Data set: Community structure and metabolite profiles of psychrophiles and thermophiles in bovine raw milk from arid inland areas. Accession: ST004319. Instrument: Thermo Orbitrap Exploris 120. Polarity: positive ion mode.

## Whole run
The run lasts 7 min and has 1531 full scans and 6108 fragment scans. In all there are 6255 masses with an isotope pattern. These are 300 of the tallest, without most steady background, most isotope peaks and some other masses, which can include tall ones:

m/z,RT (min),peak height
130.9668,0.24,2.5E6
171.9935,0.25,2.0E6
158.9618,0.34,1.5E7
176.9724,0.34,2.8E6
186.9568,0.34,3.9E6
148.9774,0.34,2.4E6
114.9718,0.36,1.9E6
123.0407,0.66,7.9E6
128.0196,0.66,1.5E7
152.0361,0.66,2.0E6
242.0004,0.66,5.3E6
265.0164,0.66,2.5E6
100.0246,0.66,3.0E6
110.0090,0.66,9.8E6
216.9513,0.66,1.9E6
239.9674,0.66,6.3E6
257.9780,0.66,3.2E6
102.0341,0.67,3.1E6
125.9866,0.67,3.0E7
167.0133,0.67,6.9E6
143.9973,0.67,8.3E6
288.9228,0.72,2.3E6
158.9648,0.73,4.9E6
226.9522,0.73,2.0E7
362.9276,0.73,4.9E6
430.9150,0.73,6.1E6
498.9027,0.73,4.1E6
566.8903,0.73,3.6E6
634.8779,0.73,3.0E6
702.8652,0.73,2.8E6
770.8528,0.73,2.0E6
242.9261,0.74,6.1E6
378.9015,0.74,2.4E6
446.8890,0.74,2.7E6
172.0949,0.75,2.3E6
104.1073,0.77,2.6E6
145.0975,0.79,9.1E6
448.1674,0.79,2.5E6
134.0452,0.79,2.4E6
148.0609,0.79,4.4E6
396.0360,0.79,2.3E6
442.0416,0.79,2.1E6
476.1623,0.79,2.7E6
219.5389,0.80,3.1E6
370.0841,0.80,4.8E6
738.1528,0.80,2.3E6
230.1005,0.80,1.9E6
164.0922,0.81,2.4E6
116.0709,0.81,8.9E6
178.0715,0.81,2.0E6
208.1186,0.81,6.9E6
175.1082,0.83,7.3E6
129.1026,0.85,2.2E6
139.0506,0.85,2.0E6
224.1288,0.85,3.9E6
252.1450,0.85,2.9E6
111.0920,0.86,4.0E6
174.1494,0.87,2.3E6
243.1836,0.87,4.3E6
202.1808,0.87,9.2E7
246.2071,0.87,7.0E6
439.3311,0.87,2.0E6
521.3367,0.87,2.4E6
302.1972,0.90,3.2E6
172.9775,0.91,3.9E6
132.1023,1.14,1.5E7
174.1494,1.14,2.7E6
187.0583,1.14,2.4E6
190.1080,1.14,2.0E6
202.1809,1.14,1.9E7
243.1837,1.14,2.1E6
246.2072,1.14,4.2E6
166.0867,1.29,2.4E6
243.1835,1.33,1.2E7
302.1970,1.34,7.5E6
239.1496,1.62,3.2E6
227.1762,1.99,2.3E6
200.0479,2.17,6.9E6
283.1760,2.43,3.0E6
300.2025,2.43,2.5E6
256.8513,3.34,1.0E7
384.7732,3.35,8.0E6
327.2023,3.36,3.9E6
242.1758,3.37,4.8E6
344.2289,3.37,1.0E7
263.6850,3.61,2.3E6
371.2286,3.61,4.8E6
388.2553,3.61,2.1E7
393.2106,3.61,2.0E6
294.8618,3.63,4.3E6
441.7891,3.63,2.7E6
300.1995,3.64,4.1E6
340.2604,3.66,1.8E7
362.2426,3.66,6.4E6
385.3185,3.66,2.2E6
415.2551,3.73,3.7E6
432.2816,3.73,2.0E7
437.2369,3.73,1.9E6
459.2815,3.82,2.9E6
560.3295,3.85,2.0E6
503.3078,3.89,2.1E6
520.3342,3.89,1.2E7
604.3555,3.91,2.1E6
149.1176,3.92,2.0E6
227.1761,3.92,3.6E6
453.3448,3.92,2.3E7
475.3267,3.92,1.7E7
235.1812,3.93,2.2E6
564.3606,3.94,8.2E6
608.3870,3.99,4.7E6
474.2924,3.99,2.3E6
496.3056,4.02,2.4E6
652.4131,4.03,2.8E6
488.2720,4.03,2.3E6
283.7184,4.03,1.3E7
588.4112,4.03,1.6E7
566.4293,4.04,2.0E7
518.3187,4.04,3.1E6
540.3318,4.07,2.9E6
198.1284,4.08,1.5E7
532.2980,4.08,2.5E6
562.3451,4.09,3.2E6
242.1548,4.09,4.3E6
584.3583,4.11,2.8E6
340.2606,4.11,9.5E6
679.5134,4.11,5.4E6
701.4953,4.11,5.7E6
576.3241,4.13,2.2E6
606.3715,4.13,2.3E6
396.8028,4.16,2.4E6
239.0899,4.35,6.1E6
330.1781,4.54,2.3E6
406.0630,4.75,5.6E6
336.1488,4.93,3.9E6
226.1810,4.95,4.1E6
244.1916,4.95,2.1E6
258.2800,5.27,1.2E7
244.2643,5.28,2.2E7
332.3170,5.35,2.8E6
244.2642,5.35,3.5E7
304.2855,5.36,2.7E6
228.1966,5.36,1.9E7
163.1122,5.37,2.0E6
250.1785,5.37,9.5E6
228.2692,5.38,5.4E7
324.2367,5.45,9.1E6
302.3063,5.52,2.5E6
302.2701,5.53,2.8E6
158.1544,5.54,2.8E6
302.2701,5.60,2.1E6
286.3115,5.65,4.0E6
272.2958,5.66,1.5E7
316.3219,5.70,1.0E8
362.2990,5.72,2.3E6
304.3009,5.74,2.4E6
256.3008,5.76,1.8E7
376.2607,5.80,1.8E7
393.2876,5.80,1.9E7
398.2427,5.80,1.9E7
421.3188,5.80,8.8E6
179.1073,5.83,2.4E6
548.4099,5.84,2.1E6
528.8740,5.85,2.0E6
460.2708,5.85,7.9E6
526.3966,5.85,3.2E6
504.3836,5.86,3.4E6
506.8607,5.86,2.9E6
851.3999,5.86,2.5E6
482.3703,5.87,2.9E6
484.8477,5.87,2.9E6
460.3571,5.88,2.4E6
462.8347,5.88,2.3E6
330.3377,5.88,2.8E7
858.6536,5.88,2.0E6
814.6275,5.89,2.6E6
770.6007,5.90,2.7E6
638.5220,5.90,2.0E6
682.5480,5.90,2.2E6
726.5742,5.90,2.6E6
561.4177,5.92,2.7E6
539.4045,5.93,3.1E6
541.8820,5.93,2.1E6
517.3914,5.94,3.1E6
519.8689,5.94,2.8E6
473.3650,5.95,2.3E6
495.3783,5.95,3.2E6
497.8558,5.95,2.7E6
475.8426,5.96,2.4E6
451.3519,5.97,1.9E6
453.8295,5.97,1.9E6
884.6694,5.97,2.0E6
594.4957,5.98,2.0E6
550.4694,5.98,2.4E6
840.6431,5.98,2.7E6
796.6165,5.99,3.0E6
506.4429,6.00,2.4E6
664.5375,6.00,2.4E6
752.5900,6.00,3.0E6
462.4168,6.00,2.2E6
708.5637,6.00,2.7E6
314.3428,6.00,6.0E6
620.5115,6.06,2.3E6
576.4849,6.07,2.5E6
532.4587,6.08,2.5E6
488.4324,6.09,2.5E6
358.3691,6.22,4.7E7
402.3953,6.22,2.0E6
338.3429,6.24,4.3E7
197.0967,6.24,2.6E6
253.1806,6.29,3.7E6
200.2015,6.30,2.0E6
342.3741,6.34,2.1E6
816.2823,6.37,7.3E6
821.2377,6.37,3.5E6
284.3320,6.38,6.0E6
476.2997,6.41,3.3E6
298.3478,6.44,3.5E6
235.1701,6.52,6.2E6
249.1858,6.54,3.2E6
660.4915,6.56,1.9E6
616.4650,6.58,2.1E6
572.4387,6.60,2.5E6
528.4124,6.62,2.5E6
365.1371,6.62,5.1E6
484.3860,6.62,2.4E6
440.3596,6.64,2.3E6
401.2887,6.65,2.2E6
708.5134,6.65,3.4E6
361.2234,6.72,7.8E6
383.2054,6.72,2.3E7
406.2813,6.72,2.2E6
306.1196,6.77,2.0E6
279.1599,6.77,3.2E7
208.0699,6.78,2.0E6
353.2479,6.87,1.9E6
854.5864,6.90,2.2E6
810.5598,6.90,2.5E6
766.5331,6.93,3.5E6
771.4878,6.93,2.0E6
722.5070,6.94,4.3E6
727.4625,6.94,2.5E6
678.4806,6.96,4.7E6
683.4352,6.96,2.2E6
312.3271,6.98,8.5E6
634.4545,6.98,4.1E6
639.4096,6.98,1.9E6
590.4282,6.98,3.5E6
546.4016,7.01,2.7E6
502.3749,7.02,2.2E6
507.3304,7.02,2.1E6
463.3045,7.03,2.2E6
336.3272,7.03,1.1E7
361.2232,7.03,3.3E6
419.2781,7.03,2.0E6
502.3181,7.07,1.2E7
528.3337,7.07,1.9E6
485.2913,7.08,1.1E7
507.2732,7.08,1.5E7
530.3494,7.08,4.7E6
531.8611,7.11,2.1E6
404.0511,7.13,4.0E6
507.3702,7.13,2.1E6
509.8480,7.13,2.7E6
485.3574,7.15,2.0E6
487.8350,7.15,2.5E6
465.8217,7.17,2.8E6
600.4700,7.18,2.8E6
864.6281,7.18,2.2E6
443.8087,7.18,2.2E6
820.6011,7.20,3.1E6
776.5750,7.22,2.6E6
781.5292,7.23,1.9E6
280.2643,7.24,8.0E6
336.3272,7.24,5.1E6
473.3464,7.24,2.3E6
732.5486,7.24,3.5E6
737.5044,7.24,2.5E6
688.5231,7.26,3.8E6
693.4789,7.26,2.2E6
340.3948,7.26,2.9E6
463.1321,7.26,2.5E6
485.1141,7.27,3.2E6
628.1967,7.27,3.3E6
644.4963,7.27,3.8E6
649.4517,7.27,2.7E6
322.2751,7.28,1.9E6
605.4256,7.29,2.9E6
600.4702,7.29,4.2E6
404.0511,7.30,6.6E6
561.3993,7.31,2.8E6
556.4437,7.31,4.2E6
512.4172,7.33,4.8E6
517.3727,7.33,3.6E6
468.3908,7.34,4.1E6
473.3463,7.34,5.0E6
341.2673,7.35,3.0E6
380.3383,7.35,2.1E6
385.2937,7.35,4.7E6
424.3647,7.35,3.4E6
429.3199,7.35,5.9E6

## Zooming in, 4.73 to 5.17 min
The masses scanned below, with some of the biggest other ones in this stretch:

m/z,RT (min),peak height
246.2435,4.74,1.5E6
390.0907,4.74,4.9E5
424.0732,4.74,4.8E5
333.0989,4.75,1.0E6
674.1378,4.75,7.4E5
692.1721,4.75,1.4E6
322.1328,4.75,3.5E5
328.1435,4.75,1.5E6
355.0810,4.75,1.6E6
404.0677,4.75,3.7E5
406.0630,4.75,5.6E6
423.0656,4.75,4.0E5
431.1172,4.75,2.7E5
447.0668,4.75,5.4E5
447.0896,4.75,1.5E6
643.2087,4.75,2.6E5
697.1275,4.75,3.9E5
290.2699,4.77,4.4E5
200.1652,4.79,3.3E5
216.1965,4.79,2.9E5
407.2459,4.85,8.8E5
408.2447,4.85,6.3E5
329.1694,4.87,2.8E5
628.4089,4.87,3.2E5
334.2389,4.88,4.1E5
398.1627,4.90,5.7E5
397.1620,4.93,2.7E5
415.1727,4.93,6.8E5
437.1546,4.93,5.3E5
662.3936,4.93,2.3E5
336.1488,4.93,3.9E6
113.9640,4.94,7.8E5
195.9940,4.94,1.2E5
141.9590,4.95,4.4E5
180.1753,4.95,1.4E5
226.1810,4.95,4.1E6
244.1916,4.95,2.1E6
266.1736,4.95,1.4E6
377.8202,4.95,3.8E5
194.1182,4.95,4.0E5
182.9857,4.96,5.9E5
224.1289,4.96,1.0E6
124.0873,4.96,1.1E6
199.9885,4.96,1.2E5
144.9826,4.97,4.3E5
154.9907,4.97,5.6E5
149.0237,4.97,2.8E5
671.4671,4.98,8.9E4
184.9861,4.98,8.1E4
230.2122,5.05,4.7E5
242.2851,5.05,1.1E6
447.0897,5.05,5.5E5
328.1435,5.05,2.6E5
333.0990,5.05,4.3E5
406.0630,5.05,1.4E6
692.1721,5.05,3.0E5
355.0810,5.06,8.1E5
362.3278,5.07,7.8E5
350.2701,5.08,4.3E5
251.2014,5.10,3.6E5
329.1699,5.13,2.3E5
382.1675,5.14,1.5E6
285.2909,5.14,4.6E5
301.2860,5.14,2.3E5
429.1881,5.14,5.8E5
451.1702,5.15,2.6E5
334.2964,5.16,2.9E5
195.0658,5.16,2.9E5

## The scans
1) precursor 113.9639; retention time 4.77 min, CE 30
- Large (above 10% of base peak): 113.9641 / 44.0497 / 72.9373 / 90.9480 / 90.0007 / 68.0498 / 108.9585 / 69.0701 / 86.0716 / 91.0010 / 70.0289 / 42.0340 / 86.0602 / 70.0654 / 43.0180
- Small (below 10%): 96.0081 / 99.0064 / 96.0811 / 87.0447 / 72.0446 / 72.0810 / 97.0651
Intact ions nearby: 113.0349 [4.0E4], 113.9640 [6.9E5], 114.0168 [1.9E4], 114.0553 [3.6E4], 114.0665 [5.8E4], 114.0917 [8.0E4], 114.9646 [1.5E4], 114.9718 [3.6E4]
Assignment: Reads as iron adduct ion (FeC2H4NO+).

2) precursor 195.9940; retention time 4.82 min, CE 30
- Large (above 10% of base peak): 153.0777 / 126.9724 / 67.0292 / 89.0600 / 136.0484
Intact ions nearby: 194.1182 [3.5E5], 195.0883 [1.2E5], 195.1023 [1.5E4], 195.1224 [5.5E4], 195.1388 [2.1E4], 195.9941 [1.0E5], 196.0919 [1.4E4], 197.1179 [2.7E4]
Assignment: No confident formula. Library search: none.

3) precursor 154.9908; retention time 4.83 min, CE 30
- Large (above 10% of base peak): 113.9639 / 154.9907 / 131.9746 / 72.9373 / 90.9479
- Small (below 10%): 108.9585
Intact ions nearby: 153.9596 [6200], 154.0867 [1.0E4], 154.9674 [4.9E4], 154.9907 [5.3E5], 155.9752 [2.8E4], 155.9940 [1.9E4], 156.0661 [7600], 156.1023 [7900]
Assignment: Likely inorganic or metal-containing ion.

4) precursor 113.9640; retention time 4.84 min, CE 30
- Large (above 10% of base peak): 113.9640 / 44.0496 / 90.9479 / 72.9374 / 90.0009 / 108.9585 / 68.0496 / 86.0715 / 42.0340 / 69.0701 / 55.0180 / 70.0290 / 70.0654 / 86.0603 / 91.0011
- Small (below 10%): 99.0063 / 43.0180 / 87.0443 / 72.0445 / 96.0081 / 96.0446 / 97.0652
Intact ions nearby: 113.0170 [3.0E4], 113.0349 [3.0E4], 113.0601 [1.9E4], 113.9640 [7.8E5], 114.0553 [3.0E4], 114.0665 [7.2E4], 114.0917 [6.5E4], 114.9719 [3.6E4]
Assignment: Reads as iron adduct ion (FeC2H4NO+).

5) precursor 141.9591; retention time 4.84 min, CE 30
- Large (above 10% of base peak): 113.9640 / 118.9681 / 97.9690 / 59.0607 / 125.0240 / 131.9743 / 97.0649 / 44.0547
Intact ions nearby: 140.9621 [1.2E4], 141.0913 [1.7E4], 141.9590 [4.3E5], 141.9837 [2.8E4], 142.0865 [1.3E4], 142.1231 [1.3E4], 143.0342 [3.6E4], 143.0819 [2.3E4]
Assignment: Likely inorganic or metal-containing ion.

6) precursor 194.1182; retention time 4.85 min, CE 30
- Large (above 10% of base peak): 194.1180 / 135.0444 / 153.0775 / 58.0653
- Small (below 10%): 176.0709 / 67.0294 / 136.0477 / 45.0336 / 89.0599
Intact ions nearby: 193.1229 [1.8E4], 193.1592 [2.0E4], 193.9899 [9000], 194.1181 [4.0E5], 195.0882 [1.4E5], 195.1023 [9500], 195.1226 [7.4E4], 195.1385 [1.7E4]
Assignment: Ion C11H16NO2+, likely [M+H]+ of C11H15NO2; structure open.
Peak formulas, by exact mass: 45.0336 = C2H5O+; 58.0653 = C3H8N+; 135.0444 = C8H7O2+; 194.1180 = C11H16NO2+ precursor
Structure candidates for C11H15NO2 [M+H]+, most likely first: 0.08 CNC(C)Cc1cccc(C(=O)O)c1 (in silico); 0.06 1,3-Benzodioxolylbutanamine, CCC(N)Cc1ccc2c(c1)OCO2; 0.86 none of these

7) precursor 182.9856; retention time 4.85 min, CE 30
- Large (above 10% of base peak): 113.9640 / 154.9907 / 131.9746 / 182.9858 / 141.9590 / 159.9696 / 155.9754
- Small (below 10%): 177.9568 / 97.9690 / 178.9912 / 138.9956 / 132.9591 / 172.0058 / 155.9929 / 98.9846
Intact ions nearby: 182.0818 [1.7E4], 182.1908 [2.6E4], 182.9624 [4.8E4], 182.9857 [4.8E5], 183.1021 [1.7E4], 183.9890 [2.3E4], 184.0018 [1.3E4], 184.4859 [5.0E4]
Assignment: Likely inorganic or metal-containing ion.

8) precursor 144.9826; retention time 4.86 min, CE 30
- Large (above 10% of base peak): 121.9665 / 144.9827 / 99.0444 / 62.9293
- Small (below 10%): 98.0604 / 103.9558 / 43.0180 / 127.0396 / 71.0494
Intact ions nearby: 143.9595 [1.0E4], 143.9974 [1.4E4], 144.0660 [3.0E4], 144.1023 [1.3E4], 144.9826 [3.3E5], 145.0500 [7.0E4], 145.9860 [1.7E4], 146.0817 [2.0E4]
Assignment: Likely inorganic or metal-containing ion. This scan alone may not settle the call.

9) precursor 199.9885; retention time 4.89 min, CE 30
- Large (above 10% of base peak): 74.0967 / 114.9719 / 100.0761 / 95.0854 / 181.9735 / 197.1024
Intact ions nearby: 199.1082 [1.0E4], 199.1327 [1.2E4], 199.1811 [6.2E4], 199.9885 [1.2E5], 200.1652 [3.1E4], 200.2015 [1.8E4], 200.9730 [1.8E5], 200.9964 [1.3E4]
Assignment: Reads as iron adduct ion (FeC5H8N2O3+). This scan alone may not settle the call.

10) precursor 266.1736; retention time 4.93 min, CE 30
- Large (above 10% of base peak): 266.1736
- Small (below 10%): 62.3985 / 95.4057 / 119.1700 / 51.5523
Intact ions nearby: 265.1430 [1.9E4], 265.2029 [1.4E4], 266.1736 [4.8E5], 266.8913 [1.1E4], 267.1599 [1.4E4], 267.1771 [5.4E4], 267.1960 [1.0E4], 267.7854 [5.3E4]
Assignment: Ion formula C13H25NNaO3+; adduct and structure open. This ion alone may not settle the call.

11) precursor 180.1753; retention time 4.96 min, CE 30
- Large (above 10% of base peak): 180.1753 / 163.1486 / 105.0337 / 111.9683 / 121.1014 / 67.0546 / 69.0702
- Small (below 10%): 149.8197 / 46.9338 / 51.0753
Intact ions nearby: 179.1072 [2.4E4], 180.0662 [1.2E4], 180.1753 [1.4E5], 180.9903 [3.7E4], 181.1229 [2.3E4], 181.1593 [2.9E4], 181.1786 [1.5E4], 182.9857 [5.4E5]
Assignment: Ion formula C12H22N+; adduct and structure open. May be an in-source fragment.
Peak formulas, by exact mass: 67.0546 = C5H7+; 69.0702 = C5H9+; 121.1014 = C9H13+; 163.1486 = C12H19+; 180.1753 = C12H22N+ precursor

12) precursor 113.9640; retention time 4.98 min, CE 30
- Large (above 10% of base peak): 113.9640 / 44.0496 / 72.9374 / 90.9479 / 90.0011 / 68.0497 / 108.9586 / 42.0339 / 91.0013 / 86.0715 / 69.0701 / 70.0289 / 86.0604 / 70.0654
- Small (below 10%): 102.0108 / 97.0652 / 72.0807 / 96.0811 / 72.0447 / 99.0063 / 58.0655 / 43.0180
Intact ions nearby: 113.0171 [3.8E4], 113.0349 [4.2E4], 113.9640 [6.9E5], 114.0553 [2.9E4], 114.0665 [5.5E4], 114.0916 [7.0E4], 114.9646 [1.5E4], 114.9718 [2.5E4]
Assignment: Reads as iron adduct ion (FeC2H4NO+).

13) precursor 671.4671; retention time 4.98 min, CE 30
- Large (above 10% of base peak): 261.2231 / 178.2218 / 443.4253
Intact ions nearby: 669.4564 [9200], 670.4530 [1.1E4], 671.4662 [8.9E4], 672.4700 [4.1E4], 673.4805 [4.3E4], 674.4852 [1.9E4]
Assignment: Likely the lipid PA 34:2;O (C37H69O9P, [M+H-H2O]+).
Peak formulas, by exact mass: 261.2231 = C18H29O+; 443.4253 = C31H55O+

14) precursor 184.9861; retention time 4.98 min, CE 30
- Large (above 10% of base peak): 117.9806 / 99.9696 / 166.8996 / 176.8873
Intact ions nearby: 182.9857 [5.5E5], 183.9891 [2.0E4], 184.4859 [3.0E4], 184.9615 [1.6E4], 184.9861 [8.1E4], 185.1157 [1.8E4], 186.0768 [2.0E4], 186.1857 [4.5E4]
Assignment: Likely inorganic or metal-containing ion. The spectrum may be mixed.

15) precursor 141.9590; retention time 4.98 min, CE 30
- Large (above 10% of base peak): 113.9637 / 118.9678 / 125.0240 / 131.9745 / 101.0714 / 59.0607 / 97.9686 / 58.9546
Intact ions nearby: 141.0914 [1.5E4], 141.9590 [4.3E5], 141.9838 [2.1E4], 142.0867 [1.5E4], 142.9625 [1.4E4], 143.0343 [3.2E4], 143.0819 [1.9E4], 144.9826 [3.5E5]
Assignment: Likely inorganic or metal-containing ion.

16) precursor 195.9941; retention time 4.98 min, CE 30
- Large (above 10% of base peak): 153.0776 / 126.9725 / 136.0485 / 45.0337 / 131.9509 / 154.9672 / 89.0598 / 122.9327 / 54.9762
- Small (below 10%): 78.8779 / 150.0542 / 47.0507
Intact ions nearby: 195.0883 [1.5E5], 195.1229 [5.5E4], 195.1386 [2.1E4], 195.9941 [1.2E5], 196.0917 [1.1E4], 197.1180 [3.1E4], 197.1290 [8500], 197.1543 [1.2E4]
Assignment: No confident formula. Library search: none.

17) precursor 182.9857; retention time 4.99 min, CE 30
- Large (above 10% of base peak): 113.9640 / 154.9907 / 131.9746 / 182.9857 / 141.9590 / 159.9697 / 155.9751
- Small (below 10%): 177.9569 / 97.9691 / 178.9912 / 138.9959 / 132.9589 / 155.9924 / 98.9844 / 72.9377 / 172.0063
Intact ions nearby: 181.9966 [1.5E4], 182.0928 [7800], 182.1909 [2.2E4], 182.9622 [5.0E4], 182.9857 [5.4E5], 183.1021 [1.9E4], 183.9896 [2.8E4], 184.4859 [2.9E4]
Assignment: Likely inorganic or metal-containing ion.

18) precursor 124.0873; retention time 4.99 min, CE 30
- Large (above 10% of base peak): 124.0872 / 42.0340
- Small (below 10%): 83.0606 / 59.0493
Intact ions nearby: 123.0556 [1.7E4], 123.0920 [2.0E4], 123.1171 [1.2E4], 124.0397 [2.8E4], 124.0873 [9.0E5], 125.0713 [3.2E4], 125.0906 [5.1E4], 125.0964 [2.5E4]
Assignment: Ion formula C6H10N3+; adduct and structure open.
Peak formulas, by exact mass: 42.0340 = C2H4N+; 83.0606 = C4H7N2+; 124.0872 = C6H10N3+ precursor

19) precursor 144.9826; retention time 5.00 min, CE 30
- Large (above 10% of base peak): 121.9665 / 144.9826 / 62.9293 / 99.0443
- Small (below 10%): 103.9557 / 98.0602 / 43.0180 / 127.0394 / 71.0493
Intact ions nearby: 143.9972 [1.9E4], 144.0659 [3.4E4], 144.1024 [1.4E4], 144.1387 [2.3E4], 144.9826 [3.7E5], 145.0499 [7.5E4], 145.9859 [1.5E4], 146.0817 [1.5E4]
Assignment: Likely inorganic or metal-containing ion.

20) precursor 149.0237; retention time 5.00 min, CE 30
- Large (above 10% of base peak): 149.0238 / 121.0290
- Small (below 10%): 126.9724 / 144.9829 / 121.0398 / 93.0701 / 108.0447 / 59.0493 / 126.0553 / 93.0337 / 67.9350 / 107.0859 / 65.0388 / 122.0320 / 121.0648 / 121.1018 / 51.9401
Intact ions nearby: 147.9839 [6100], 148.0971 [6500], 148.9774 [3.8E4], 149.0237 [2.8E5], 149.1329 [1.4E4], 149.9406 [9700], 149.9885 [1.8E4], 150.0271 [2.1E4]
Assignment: Ion formula C8H5O3+; adduct and structure open.

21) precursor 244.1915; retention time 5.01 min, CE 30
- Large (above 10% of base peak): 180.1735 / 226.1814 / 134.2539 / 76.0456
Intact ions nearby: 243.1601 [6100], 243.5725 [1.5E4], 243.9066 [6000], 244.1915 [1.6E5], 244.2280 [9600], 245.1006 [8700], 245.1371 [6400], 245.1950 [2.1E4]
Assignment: Ion formula C13H26NO3+; adduct and structure open.

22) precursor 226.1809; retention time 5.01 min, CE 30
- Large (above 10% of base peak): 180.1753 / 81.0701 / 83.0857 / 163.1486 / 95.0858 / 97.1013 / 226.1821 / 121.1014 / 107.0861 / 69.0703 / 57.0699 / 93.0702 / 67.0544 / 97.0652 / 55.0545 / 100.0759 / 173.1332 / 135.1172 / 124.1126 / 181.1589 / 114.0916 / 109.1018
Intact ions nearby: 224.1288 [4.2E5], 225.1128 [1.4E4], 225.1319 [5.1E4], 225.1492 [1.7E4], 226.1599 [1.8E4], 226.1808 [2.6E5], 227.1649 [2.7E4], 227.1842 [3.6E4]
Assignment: Comes out with scan 21, and together they fit one molecule, C13H25NO3, as [M+H]+ there and [M+H-H2O]+ here. That would make the ion C13H24NO2+.
Peak formulas, by exact mass: 55.0545 = C4H7+; 57.0699 = C4H9+; 67.0544 = C5H7+; 69.0703 = C5H9+; 81.0701 = C6H9+; 83.0857 = C6H11+; 93.0702 = C7H9+; 95.0858 = C7H11+; 97.0652 = C6H9O+; 97.1013 = C7H13+; 100.0759 = C5H10NO+; 107.0861 = C8H11+; 109.1018 = C8H13+; 114.0916 = C6H12NO+; 121.1014 = C9H13+; 124.1126 = C8H14N+; 135.1172 = C10H15+; 163.1486 = C12H19+; 180.1753 = C12H22N+; 181.1589 = C12H21O+; 226.1821 = C13H24NO2+ precursor

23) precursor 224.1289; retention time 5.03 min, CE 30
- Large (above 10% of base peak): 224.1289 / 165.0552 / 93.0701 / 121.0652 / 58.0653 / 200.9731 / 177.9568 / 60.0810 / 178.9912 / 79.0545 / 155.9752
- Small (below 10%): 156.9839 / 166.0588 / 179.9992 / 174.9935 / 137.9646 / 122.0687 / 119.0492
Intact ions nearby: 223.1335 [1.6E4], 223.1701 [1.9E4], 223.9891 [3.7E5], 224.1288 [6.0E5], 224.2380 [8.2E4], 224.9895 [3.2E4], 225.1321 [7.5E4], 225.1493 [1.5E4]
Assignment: Ion formula C12H18NO3+; adduct and structure open.
Peak formulas, by exact mass: 58.0653 = C3H8N+; 60.0810 = C3H10N+; 79.0545 = C6H7+; 93.0701 = C7H9+; 121.0652 = C8H9O+; 165.0552 = C9H9O3+; 224.1289 = C12H18NO3+ precursor

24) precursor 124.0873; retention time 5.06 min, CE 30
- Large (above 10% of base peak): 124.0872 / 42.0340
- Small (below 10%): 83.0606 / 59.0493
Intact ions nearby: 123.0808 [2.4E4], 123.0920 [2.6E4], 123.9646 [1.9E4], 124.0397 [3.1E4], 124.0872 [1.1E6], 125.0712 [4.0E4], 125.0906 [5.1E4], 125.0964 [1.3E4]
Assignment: Ion formula C6H10N3+; adduct and structure open.
Peak formulas, by exact mass: 42.0340 = C2H4N+; 83.0606 = C4H7N2+; 124.0872 = C6H10N3+ precursor

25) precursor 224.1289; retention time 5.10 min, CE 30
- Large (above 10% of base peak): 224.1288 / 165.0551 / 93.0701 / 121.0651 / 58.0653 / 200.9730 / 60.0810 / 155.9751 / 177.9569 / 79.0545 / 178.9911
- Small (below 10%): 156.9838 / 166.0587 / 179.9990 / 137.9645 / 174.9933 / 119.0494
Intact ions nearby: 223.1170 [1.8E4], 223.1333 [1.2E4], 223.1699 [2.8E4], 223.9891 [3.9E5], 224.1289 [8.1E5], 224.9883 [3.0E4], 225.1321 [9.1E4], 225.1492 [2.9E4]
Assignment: Ion formula C12H18NO3+; adduct and structure open.
Peak formulas, by exact mass: 58.0653 = C3H8N+; 60.0810 = C3H10N+; 79.0545 = C6H7+; 93.0701 = C7H9+; 121.0651 = C8H9O+; 165.0551 = C9H9O3+; 224.1288 = C12H18NO3+ precursor

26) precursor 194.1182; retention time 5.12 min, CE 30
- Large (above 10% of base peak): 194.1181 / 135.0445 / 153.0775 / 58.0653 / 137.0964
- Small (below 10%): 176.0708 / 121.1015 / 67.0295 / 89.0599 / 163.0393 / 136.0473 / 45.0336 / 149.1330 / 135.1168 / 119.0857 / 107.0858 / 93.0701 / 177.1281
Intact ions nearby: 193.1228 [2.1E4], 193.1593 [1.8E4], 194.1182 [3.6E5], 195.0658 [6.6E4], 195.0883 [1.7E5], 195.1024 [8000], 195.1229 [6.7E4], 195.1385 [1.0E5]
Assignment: Ion formula C11H16NO2+; adduct and structure open.
Peak formulas, by exact mass: 45.0336 = C2H5O+; 58.0653 = C3H8N+; 119.0857 = C9H11+; 121.1015 = C9H13+; 135.0445 = C8H7O2+; 135.1168 = C10H15+; 137.0964 = C9H13O+; 194.1181 = C11H16NO2+ precursor

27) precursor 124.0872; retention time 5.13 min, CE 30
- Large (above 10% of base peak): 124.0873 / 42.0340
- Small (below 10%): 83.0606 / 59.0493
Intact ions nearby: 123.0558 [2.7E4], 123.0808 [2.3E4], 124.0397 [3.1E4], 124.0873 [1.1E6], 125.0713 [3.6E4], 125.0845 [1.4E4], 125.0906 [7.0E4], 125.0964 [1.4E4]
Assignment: Ion formula C6H10N3+; adduct and structure open.
Peak formulas, by exact mass: 42.0340 = C2H4N+; 83.0606 = C4H7N2+; 124.0873 = C6H10N3+ precursor

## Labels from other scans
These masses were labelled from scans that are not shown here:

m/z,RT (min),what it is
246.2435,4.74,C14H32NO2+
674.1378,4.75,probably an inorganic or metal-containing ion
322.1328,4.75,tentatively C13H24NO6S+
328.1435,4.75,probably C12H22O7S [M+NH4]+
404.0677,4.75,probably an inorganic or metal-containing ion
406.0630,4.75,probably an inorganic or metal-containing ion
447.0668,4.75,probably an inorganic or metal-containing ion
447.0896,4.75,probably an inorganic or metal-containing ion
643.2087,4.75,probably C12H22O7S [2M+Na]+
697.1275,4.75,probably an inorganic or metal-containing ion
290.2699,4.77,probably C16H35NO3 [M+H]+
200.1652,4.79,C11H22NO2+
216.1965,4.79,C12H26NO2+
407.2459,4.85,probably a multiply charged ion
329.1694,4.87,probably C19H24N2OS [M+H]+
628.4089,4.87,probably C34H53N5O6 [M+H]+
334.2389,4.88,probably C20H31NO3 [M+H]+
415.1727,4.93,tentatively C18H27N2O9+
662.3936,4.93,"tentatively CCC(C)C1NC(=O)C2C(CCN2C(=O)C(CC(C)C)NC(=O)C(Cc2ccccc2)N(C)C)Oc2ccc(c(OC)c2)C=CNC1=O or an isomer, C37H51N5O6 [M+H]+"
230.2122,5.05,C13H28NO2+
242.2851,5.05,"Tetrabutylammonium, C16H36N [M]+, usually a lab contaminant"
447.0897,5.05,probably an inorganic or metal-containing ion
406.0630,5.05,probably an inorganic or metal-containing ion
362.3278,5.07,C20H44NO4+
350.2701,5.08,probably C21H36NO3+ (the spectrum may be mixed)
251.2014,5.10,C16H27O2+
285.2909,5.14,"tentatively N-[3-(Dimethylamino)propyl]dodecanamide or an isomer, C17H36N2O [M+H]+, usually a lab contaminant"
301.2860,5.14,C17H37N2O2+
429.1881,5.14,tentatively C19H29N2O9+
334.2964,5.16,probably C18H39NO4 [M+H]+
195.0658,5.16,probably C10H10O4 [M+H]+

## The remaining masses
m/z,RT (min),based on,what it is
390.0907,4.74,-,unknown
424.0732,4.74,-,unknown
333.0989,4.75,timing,probably [M+Na]+ of the molecule that gives 328.1435 (C12H22O7S)
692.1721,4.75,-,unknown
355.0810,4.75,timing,probably [M+2Na-H]+ of the molecule that gives 328.1435 (C12H22O7S)
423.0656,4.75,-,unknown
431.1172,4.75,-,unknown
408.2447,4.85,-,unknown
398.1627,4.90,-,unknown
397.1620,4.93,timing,probably [M+H-H2O]+ of the molecule that gives 415.1727 (tentatively C18H26N2O9)
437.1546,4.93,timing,probably [M+Na]+ of the molecule that gives 415.1727 (tentatively C18H26N2O9)
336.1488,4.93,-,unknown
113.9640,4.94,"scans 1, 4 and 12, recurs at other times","probably an iron adduct ion (perhaps background, or a peak's tail)"
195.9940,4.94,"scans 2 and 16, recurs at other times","unknown (perhaps background, or a peak's tail)"
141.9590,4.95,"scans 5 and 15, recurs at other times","probably an inorganic or metal-containing ion (perhaps background, or a peak's tail)"
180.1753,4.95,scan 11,C12H22N+
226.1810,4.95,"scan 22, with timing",probably [M+H-H2O]+ of the molecule that gives 244.1916 (C13H25NO3)
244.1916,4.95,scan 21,"probably C13H26NO3+, which with 266.1736 and 226.1810 fits [M+H]+ of C13H25NO3"
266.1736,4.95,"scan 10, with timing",probably [M+Na]+ of the molecule that gives 244.1916 (C13H25NO3)
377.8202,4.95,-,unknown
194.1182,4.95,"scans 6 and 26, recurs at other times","probably C11H15NO2 [M+H]+ (perhaps background, or a peak's tail)"
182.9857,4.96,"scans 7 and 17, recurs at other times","probably an inorganic or metal-containing ion (perhaps background, or a peak's tail)"
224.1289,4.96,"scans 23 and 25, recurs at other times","C12H18NO3+ (perhaps background, or a peak's tail)"
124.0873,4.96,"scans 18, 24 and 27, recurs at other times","C6H10N3+ (perhaps background, or a peak's tail)"
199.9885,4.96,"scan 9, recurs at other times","probably an iron adduct ion (perhaps background, or a peak's tail)"
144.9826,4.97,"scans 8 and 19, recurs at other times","probably an inorganic or metal-containing ion (perhaps background, or a peak's tail)"
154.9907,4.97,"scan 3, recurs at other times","probably an inorganic or metal-containing ion (perhaps background, or a peak's tail)"
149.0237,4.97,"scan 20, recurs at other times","probably C8H5O3+ (perhaps background, or a peak's tail)"
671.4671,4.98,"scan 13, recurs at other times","likely PA 34:2;O, C37H69O9P [M+H-H2O]+ (perhaps background, or a peak's tail)"
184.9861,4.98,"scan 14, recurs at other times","probably an inorganic or metal-containing ion (perhaps background, or a peak's tail)"
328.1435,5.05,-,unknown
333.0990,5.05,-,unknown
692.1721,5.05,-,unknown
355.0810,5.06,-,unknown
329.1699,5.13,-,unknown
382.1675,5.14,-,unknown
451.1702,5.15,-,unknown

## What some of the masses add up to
- At 4.75 min, 3 masses probably come from one molecule, C12H22O7S: 328.1435 [M+NH4]+, 333.0989 [M+Na]+ and 355.0810 [M+2Na-H]+.
- At 4.93 min, 3 masses probably come from one molecule, C18H26N2O9: 415.1727 [M+H]+, 437.1546 [M+Na]+ and 397.1620 [M+H-H2O]+.
- At 4.95 min, 3 masses probably come from one molecule, C13H25NO3: 244.1916 [M+H]+, 266.1736 [M+Na]+ and 226.1810 [M+H-H2O]+.